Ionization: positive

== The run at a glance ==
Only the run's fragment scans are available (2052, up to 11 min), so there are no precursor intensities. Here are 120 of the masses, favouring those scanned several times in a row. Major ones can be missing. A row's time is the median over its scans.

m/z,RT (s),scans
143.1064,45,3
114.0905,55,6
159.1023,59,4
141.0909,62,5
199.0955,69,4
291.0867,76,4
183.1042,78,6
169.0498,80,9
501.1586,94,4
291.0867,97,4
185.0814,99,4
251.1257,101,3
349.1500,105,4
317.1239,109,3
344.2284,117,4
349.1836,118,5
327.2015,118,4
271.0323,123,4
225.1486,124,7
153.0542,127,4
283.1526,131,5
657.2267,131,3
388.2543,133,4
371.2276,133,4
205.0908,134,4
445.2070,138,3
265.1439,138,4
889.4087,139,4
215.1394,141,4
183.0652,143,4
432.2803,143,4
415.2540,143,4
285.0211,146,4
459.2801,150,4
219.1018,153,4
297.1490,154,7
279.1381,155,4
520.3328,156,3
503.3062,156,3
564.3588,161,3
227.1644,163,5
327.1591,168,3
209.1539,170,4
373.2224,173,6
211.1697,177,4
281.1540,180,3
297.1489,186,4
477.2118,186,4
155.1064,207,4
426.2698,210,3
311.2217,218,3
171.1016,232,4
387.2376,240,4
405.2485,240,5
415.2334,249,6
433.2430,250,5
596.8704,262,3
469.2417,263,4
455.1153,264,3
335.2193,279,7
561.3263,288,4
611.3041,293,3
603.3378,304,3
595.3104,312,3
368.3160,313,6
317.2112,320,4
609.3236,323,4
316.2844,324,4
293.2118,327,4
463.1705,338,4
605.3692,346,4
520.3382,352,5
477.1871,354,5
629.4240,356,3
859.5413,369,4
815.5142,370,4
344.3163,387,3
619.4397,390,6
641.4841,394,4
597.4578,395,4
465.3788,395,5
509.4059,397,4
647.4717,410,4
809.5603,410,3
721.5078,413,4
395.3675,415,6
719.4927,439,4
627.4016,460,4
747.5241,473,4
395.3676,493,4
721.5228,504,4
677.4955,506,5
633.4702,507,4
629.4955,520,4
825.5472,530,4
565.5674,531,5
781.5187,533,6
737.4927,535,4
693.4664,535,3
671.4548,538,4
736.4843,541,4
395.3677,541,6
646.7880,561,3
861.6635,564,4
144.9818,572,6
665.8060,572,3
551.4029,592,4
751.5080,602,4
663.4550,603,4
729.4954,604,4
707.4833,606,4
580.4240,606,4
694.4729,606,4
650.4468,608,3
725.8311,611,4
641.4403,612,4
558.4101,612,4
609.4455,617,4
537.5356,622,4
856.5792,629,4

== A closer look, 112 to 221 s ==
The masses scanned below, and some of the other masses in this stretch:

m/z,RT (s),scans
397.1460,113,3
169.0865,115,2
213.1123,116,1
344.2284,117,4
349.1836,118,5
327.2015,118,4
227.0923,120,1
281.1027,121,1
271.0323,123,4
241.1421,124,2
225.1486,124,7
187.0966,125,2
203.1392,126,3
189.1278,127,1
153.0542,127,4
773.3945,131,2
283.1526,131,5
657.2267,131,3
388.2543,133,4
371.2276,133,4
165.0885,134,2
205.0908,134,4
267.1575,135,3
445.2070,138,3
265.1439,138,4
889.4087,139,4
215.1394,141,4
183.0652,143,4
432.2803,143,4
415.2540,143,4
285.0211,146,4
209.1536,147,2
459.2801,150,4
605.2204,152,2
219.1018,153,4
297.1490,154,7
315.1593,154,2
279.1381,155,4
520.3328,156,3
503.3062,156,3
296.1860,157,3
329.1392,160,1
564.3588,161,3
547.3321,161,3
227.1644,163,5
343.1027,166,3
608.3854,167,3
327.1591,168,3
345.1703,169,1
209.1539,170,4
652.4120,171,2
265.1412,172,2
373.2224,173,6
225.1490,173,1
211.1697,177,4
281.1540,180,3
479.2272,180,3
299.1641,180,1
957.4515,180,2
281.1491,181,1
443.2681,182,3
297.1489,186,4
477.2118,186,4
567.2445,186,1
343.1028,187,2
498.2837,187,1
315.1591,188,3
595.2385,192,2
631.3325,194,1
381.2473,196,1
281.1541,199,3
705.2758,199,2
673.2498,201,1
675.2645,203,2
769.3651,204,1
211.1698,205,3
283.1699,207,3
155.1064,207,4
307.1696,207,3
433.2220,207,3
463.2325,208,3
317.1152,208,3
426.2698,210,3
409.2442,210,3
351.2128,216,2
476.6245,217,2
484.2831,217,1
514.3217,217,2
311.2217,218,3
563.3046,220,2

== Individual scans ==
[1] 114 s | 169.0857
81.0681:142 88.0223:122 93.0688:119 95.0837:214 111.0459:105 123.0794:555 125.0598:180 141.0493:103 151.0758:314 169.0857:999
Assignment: Composition C9H13O3+; not identified further.

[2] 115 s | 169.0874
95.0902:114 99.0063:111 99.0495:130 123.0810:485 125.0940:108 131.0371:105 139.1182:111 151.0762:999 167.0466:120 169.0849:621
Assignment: Precursor loses H2O to 151.0762, CH2O2 to 123.0810. Small ions: 123.0810 C8H11O+.

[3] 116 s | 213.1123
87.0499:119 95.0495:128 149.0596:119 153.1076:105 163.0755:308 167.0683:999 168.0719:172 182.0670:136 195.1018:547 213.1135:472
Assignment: C11H17O4+; most likely C11H16O4 as [M+H]+. No structure assigned.

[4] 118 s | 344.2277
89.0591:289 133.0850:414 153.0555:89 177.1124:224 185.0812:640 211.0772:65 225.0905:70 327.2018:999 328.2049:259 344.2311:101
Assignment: heptaethylene glycol, OCCOCCOCCOCCOCCOCCOCCO; C14H30O8, [M+NH4]+. No standard was run.
Structure candidates for C14H30O8 [M+NH4]+, most likely first:
heptaethylene glycol, OCCOCCOCCOCCOCCOCCOCCO (0.90)
none of these (0.10)
Peaks:
89.0591 = C4H9O2+ (*CCOCCO)
133.0850 = C6H13O3+ (*CCOCCOCCO)
153.0555 = C8H9O3+
177.1124 = C8H17O4+ (*CCOCCOCCOCCO)
185.0812 = C9H13O4+
327.2018 = C14H31O8+ loss of NH3
344.2311 = C14H34NO8+ (precursor)

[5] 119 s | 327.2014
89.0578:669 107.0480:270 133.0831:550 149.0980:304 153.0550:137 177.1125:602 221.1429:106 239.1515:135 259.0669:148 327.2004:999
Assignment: Comes out with scan 4, and together they fit one molecule, C14H30O8, as [M+NH4]+ there and [M+H]+ here. That would make the ion C14H31O8+.

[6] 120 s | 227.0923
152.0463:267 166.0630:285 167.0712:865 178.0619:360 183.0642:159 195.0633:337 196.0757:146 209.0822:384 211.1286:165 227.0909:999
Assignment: Composition C11H15O5+; not identified further. A better scan would help confirm this.
Peaks:
152.0463 = C8H8O3+•
166.0630 = C9H10O3+•
167.0712 = C9H11O3+ loss of C2H4O2
178.0619 = C10H10O3+•
183.0642 = C9H11O4+ loss of C2H4O
227.0909 = C11H15O5+ (precursor)

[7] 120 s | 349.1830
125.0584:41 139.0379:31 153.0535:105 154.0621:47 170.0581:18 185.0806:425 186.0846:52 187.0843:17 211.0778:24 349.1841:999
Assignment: Comes out with scan 4, and together they fit one molecule, C14H30O8, as [M+NH4]+ there and [M+Na]+ here. [M+Na]+ of C14H30O8; best candidate, uncertain: heptaethylene glycol, OCCOCCOCCOCCOCCOCCOCCO. This ion alone may not settle the call.
Peaks:
154.0621 = C8H10O3+•
185.0806 = C9H13O4+
349.1841 = C14H30NaO8+ (precursor)

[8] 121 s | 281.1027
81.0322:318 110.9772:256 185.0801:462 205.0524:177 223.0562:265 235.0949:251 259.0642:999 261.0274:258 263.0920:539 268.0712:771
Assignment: Ion formula probably C14H17O6+. A better scan would help confirm this. Some main peaks are unassigned, so the spectrum may be mixed.

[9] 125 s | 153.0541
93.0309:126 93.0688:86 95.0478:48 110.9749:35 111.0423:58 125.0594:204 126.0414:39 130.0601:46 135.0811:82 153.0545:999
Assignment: C8H9O3+; most likely C8H8O3 as [M+H]+. No structure assigned.

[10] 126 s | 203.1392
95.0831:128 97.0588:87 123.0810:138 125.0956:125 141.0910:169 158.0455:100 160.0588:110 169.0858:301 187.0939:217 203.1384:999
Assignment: Ion formula probably C9H19N2O3+.

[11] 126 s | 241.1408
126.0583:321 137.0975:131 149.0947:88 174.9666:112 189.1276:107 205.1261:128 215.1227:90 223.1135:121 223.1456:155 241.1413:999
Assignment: Ion formula probably C11H22NaO4+. A better scan would help confirm this.

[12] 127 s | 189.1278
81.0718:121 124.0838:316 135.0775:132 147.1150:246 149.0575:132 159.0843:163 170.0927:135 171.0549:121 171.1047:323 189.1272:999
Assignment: Composition C13H17O+; not identified further. A better scan would help confirm this. Some main peaks are unassigned, so the spectrum may be mixed.

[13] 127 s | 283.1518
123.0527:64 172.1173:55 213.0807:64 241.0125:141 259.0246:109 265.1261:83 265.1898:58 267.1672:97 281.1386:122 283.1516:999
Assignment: Ion formula probably C13H24NaO5+. A better scan would help confirm this.

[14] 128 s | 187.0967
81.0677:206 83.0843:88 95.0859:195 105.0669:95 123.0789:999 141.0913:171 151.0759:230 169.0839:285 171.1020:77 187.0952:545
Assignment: Composition C9H15O4+; not identified further. A better scan would help confirm this.

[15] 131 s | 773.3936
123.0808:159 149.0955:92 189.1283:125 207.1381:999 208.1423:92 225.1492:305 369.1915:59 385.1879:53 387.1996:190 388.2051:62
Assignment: Composition C38H61O16+; not identified further.
Structure candidates for C19H30O8 [2M+H]+, most likely first:
CC1=C(C=CC(C)O)C(C)(C)CC(OC2OC(CO)C(O)C(O)C2O)C1=O (in silico) (0.13)
Apocynoside I, CC(O)C=CC1C(COC2OC(CO)C(O)C(O)C2O)=CC(=O)CC1(C)C (0.05)
CC1=CC(=O)CC(C)(C)C1=CC(O)C(C)OC1OC(CO)C(O)C(O)C1O (0.04)
CC1=C(C=CC(C)OC2OC(CO)C(O)C(O)C2O)C(C)(C)CC(O)C1=O (0.04)
none of these (0.74)
Peaks:
123.0808 = C8H11O+
149.0955 = C10H13O+
189.1283 = C13H17O+
207.1381 = C13H19O2+
225.1492 = C13H21O3+
369.1915 = C19H29O7+
387.1996 = C19H31O8+

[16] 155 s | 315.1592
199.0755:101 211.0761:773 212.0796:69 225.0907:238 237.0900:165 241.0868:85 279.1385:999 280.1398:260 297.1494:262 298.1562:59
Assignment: Composition C19H23O4+; not identified further.
Peaks:
199.0755 = C13H11O2+
211.0761 = C14H11O2+
225.0907 = C15H13O2+ loss of C4H10O2
237.0900 = C16H13O2+
241.0868 = C15H13O3+ loss of C4H10O
279.1385 = C19H19O2+ loss of 2 H2O
297.1494 = C19H21O3+ loss of H2O

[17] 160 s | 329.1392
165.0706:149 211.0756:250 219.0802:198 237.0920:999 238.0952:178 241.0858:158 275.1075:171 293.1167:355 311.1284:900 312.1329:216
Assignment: C19H21O5+; most likely C19H20O5 as [M+H]+. No structure assigned.
Peaks:
165.0706 = C13H9+
211.0756 = C14H11O2+
219.0802 = C16H11O+
237.0920 = C16H13O2+ loss of C3H8O3
241.0858 = C15H13O3+ loss of C4H8O2
275.1075 = C19H15O2+ loss of 3 H2O
293.1167 = C19H17O3+ loss of 2 H2O
311.1284 = C19H19O4+ loss of H2O

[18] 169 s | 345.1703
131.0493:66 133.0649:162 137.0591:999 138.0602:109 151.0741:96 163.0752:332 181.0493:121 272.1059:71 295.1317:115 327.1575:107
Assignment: Composition C20H25O5+; not identified further. Class: Dibenzylbutane lignans.
Peaks:
131.0493 = C9H7O+
133.0649 = C9H9O+
137.0591 = C8H9O2+
163.0752 = C10H11O2+
181.0493 = C9H9O4+
295.1317 = C19H19O3+
327.1575 = C20H23O4+ loss of H2O

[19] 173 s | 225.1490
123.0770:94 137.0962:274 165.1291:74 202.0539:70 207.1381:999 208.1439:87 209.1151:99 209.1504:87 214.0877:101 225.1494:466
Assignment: Composition C13H21O3+; not identified further.
Peaks:
137.0962 = C9H13O+ loss of C4H8O2
207.1381 = C13H19O2+ loss of H2O
225.1494 = C13H21O3+ (precursor)

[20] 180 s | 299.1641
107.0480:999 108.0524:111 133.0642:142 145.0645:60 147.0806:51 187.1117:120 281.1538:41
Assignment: Composition C19H23O3+; not identified further. This ion alone may not settle the call.

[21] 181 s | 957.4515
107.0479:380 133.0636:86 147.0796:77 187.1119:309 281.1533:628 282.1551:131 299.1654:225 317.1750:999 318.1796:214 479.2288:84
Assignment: Composition C50H69O18+; not identified further.
Peaks:
147.0796 = C10H11O+
187.1119 = C13H15O+
281.1533 = C19H21O2+
299.1654 = C19H23O3+
317.1750 = C19H25O4+
479.2288 = C25H35O9+

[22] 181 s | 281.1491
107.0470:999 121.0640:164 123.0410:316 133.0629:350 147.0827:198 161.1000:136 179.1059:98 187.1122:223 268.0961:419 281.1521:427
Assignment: Ion formula probably C14H21N2O4+. This spectrum alone may not be enough to confirm it. Some main peaks are unassigned, so the spectrum may be mixed.

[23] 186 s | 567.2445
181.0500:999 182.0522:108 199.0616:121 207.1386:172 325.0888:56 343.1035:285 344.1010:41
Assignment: Ion formula probably C28H39O12+.
Peaks:
181.0500 = C9H9O4+
207.1386 = C13H19O2+
343.1035 = C15H19O9+

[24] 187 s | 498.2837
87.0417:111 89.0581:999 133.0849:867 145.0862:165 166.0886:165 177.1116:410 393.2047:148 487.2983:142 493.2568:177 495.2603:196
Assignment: Ion formula probably C29H40NO6+. A better scan would help confirm this.

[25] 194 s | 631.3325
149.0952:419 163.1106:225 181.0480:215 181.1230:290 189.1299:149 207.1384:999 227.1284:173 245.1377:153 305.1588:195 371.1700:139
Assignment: Ion formula probably C31H51O13+.
Structure candidates for C31H50O13 [M+H]+, most likely first:
CC1OC(OC2CCCCC2OC2OC(CO)C(O)C(OC(CC34CC5CC(CC(C5)C3)C4)C(=O)O)C2O)C(O)C(O)C1O (0.14)
none of these (0.86)
Peaks:
149.0952 = C10H13O+
181.1230 = C11H17O2+
207.1384 = C13H19O2+
227.1284 = C12H19O4+
245.1377 = C12H21O5+
305.1588 = C14H25O7+
371.1700 = C18H27O8+

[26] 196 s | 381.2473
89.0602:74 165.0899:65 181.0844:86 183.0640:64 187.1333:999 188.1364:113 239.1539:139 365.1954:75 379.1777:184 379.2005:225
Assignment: Small ions: 89.0602 C4H9O2+. Ranked ion formulas (unconfirmed): C18H37O8+ 0.14.

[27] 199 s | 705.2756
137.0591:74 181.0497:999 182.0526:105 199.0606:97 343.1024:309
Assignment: Composition C35H45O15+; not identified further. Class: Lignan glycosides.
Peaks:
137.0591 = C8H9O2+
181.0497 = C9H9O4+
199.0606 = C9H11O5+
343.1024 = C15H19O9+

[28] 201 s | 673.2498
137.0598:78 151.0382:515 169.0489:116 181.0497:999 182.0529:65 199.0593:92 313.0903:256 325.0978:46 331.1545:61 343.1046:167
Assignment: Composition C34H41O14+; not identified further.
Peaks:
137.0598 = C8H9O2+
151.0382 = C8H7O3+
169.0489 = C8H9O4+
181.0497 = C9H9O4+
199.0593 = C9H11O5+
313.0903 = C14H17O8+
331.1545 = C19H23O5+

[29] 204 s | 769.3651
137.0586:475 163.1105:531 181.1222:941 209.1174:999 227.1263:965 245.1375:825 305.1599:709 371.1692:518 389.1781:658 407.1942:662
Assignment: Not annotated.

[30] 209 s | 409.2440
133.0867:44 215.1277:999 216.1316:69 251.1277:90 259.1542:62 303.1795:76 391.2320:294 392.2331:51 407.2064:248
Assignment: C19H37O9+; most likely C19H36O9 as [M+H]+. No structure assigned.
Structure candidates for C19H36O9 [M+H]+, most likely first:
O=C(O)CCCCCCCC(=O)OCCOCCOCCOCCOCCO (in silico) (0.20)
none of these (0.80)
Peaks:
133.0867 = C6H13O3+
215.1277 = C11H19O4+
259.1542 = C13H23O5+
303.1795 = C15H27O6+
391.2320 = C19H35O8+ loss of H2O

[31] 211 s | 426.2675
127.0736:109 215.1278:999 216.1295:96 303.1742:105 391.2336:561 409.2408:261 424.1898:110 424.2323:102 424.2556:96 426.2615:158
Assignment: Comes out with scan 30, and the two masses fit one molecule, C19H36O9, as [M+H]+ there and [M+NH4]+ here. That would make the ion C19H40NO9+.
Structure candidates for C19H36O9 [M+NH4]+, most likely first:
O=C(O)CCCCCCCC(=O)OCCOCCOCCOCCOCCO (in silico) (0.12)
none of these (0.88)
Peaks:
215.1278 = C11H19O4+
391.2336 = C19H35O8+ loss of H2O + NH3

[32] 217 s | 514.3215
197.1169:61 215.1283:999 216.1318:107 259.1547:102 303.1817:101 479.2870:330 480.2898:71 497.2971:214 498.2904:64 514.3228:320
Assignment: C23H48NO11+; most likely C23H44O11 as [M+NH4]+. No structure assigned.
Structure candidates for C23H44O11 [M+NH4]+, most likely first:
O=C(O)CCCCCCCC(=O)OCCOCCOCCOCCOCCOCCOCCO (in silico) (0.20)
none of these (0.80)
Peaks:
197.1169 = C11H17O3+
215.1283 = C11H19O4+
259.1547 = C13H23O5+
479.2870 = C23H43O10+ loss of H2O + NH3
497.2971 = C23H45O11+ loss of NH3
498.2904 = C22H44NO11+ loss of CH4
514.3228 = C23H48NO11+ (precursor)

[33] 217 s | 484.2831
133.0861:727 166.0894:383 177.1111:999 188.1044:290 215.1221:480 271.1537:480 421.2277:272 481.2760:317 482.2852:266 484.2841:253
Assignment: Small ions: 133.0861 C6H13O3+.

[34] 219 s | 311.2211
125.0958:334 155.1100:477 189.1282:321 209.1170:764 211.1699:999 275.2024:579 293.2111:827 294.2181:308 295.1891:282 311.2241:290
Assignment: Composition C18H31O4+; not identified further.
Peaks:
125.0958 = C8H13O+
209.1170 = C12H17O3+
211.1699 = C13H23O2+
293.2111 = C18H29O3+ loss of H2O
294.2181 = C18H30O3+•
295.1891 = C17H27O4+ loss of CH4
311.2241 = C18H31O4+ (precursor)

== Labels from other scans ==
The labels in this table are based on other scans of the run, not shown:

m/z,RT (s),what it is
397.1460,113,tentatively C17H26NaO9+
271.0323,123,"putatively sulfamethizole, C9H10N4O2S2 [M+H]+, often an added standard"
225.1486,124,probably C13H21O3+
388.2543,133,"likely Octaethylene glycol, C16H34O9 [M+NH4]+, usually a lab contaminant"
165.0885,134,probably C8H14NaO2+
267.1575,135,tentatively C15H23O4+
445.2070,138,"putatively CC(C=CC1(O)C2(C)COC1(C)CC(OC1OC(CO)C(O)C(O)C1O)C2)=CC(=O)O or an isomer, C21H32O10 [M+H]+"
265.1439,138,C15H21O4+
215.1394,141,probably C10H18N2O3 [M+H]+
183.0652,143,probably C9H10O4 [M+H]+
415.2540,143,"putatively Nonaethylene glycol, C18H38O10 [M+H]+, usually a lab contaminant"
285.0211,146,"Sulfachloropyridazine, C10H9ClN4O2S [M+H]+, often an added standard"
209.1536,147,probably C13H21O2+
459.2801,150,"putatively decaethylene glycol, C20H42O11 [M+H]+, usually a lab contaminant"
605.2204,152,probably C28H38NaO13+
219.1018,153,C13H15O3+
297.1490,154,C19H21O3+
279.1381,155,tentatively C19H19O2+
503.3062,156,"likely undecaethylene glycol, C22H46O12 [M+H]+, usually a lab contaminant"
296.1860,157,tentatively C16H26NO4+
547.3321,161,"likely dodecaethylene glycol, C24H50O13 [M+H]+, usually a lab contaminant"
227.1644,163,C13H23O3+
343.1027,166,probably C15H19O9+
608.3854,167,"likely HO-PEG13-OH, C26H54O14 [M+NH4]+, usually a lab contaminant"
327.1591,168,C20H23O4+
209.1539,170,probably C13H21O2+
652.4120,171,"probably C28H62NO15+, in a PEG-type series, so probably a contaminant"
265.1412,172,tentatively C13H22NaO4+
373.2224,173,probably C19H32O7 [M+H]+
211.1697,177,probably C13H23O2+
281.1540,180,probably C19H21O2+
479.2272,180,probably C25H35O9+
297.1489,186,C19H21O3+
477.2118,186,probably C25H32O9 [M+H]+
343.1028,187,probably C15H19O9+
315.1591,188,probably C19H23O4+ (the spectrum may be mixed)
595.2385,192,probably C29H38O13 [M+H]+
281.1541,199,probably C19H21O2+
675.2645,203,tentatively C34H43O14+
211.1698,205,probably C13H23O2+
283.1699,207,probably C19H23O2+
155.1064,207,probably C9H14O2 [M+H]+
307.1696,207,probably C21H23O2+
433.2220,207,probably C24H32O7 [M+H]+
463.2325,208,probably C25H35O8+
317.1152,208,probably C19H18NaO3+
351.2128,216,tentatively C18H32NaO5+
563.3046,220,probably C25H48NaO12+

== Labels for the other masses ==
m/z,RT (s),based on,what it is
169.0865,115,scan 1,probably C9H13O3+
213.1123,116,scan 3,probably C11H16O4 [M+H]+
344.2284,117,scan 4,"heptaethylene glycol, C14H30O8 [M+NH4]+, usually a lab contaminant"
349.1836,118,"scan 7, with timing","probably [M+Na]+ of the molecule that gives 344.2284 (heptaethylene glycol), usually a lab contaminant"
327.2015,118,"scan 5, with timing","probably [M+H]+ of the molecule that gives 344.2284 (heptaethylene glycol), usually a lab contaminant"
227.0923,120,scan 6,probably C11H15O5+
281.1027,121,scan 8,tentatively C14H17O6+ (the spectrum may be mixed)
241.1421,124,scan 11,tentatively C11H22NaO4+
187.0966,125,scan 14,probably C9H15O4+
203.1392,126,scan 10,tentatively C9H19N2O3+
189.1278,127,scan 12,probably C13H17O+ (the spectrum may be mixed)
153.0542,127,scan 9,probably C8H8O3 [M+H]+
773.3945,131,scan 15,C38H61O16+
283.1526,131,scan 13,tentatively C13H24NaO5+
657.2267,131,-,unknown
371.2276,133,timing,"probably [M+H]+ of the molecule that gives 388.2543 (likely Octaethylene glycol), usually a lab contaminant"
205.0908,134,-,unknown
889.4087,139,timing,probably [2M+H]+ of the molecule that gives 445.2070 (C21H32O10)
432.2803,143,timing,"probably [M+NH4]+ of the molecule that gives 415.2540 (putatively Nonaethylene glycol), usually a lab contaminant"
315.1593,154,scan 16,C19H23O4+
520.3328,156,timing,"probably [M+NH4]+ of the molecule that gives 503.3062 (likely undecaethylene glycol), usually a lab contaminant"
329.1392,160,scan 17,probably C19H20O5 [M+H]+
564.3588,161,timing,"probably [M+NH4]+ of the molecule that gives 547.3321 (likely dodecaethylene glycol), usually a lab contaminant"
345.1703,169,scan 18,C20H25O5+
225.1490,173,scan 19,C13H21O3+
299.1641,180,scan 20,probably C19H23O3+
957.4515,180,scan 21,C50H69O18+
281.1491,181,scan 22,tentatively C14H21N2O4+ (the spectrum may be mixed)
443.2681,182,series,"probably an ethoxylated polymer, in a series 44.026 Da apart in neutral mass"
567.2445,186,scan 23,tentatively C28H39O12+
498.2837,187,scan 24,tentatively C29H40NO6+
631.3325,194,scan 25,tentatively C31H51O13+
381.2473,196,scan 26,unknown
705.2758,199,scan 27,C35H45O15+
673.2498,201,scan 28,C34H41O14+
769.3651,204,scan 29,unknown
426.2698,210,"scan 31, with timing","probably [M+NH4]+ of the molecule that gives 409.2442 (C19H36O9), in a PEG-type series, so probably a contaminant"
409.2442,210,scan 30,"probably C19H36O9 [M+H]+, in a PEG-type series, so probably a contaminant"
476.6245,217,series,"probably an ethoxylated polymer, in a series 44.026 Da apart in neutral mass"
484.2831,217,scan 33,unknown
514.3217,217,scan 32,"probably C23H44O11 [M+NH4]+, in a PEG-type series, so probably a contaminant"
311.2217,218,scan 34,C18H31O4+

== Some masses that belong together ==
- At 117 s, 3 masses probably come from one molecule, heptaethylene glycol (C14H30O8), usually a lab contaminant: 344.2284 [M+NH4]+, 327.2015 [M+H]+ and 349.1836 [M+Na]+.
- At 133 s, 2 masses probably come from one molecule, likely Octaethylene glycol (C16H34O9), usually a lab contaminant: 388.2543 [M+NH4]+ and 371.2276 [M+H]+.
- At 138 s, 2 masses probably come from one molecule, putatively CC(C=CC1(O)C2(C)COC1(C)CC(OC1OC(CO)C(O)C(O)C1O)C2)=CC(=O)O or an isomer (C21H32O10): 445.2070 [M+H]+ and 889.4087 [2M+H]+.
- At 143 s, 2 masses probably come from one molecule, putatively Nonaethylene glycol (C18H38O10), usually a lab contaminant: 415.2540 [M+H]+ and 432.2803 [M+NH4]+.
- At 156 s, 2 masses probably come from one molecule, likely undecaethylene glycol (C22H46O12), usually a lab contaminant: 503.3062 [M+H]+ and 520.3328 [M+NH4]+.
- At 161 s, 2 masses probably come from one molecule, likely dodecaethylene glycol (C24H50O13), usually a lab contaminant: 547.3321 [M+H]+ and 564.3588 [M+NH4]+.
- At 210 s, 2 masses probably come from one molecule, C19H36O9, in a PEG-type series, so probably a contaminant: 409.2442 [M+H]+ and 426.2698 [M+NH4]+.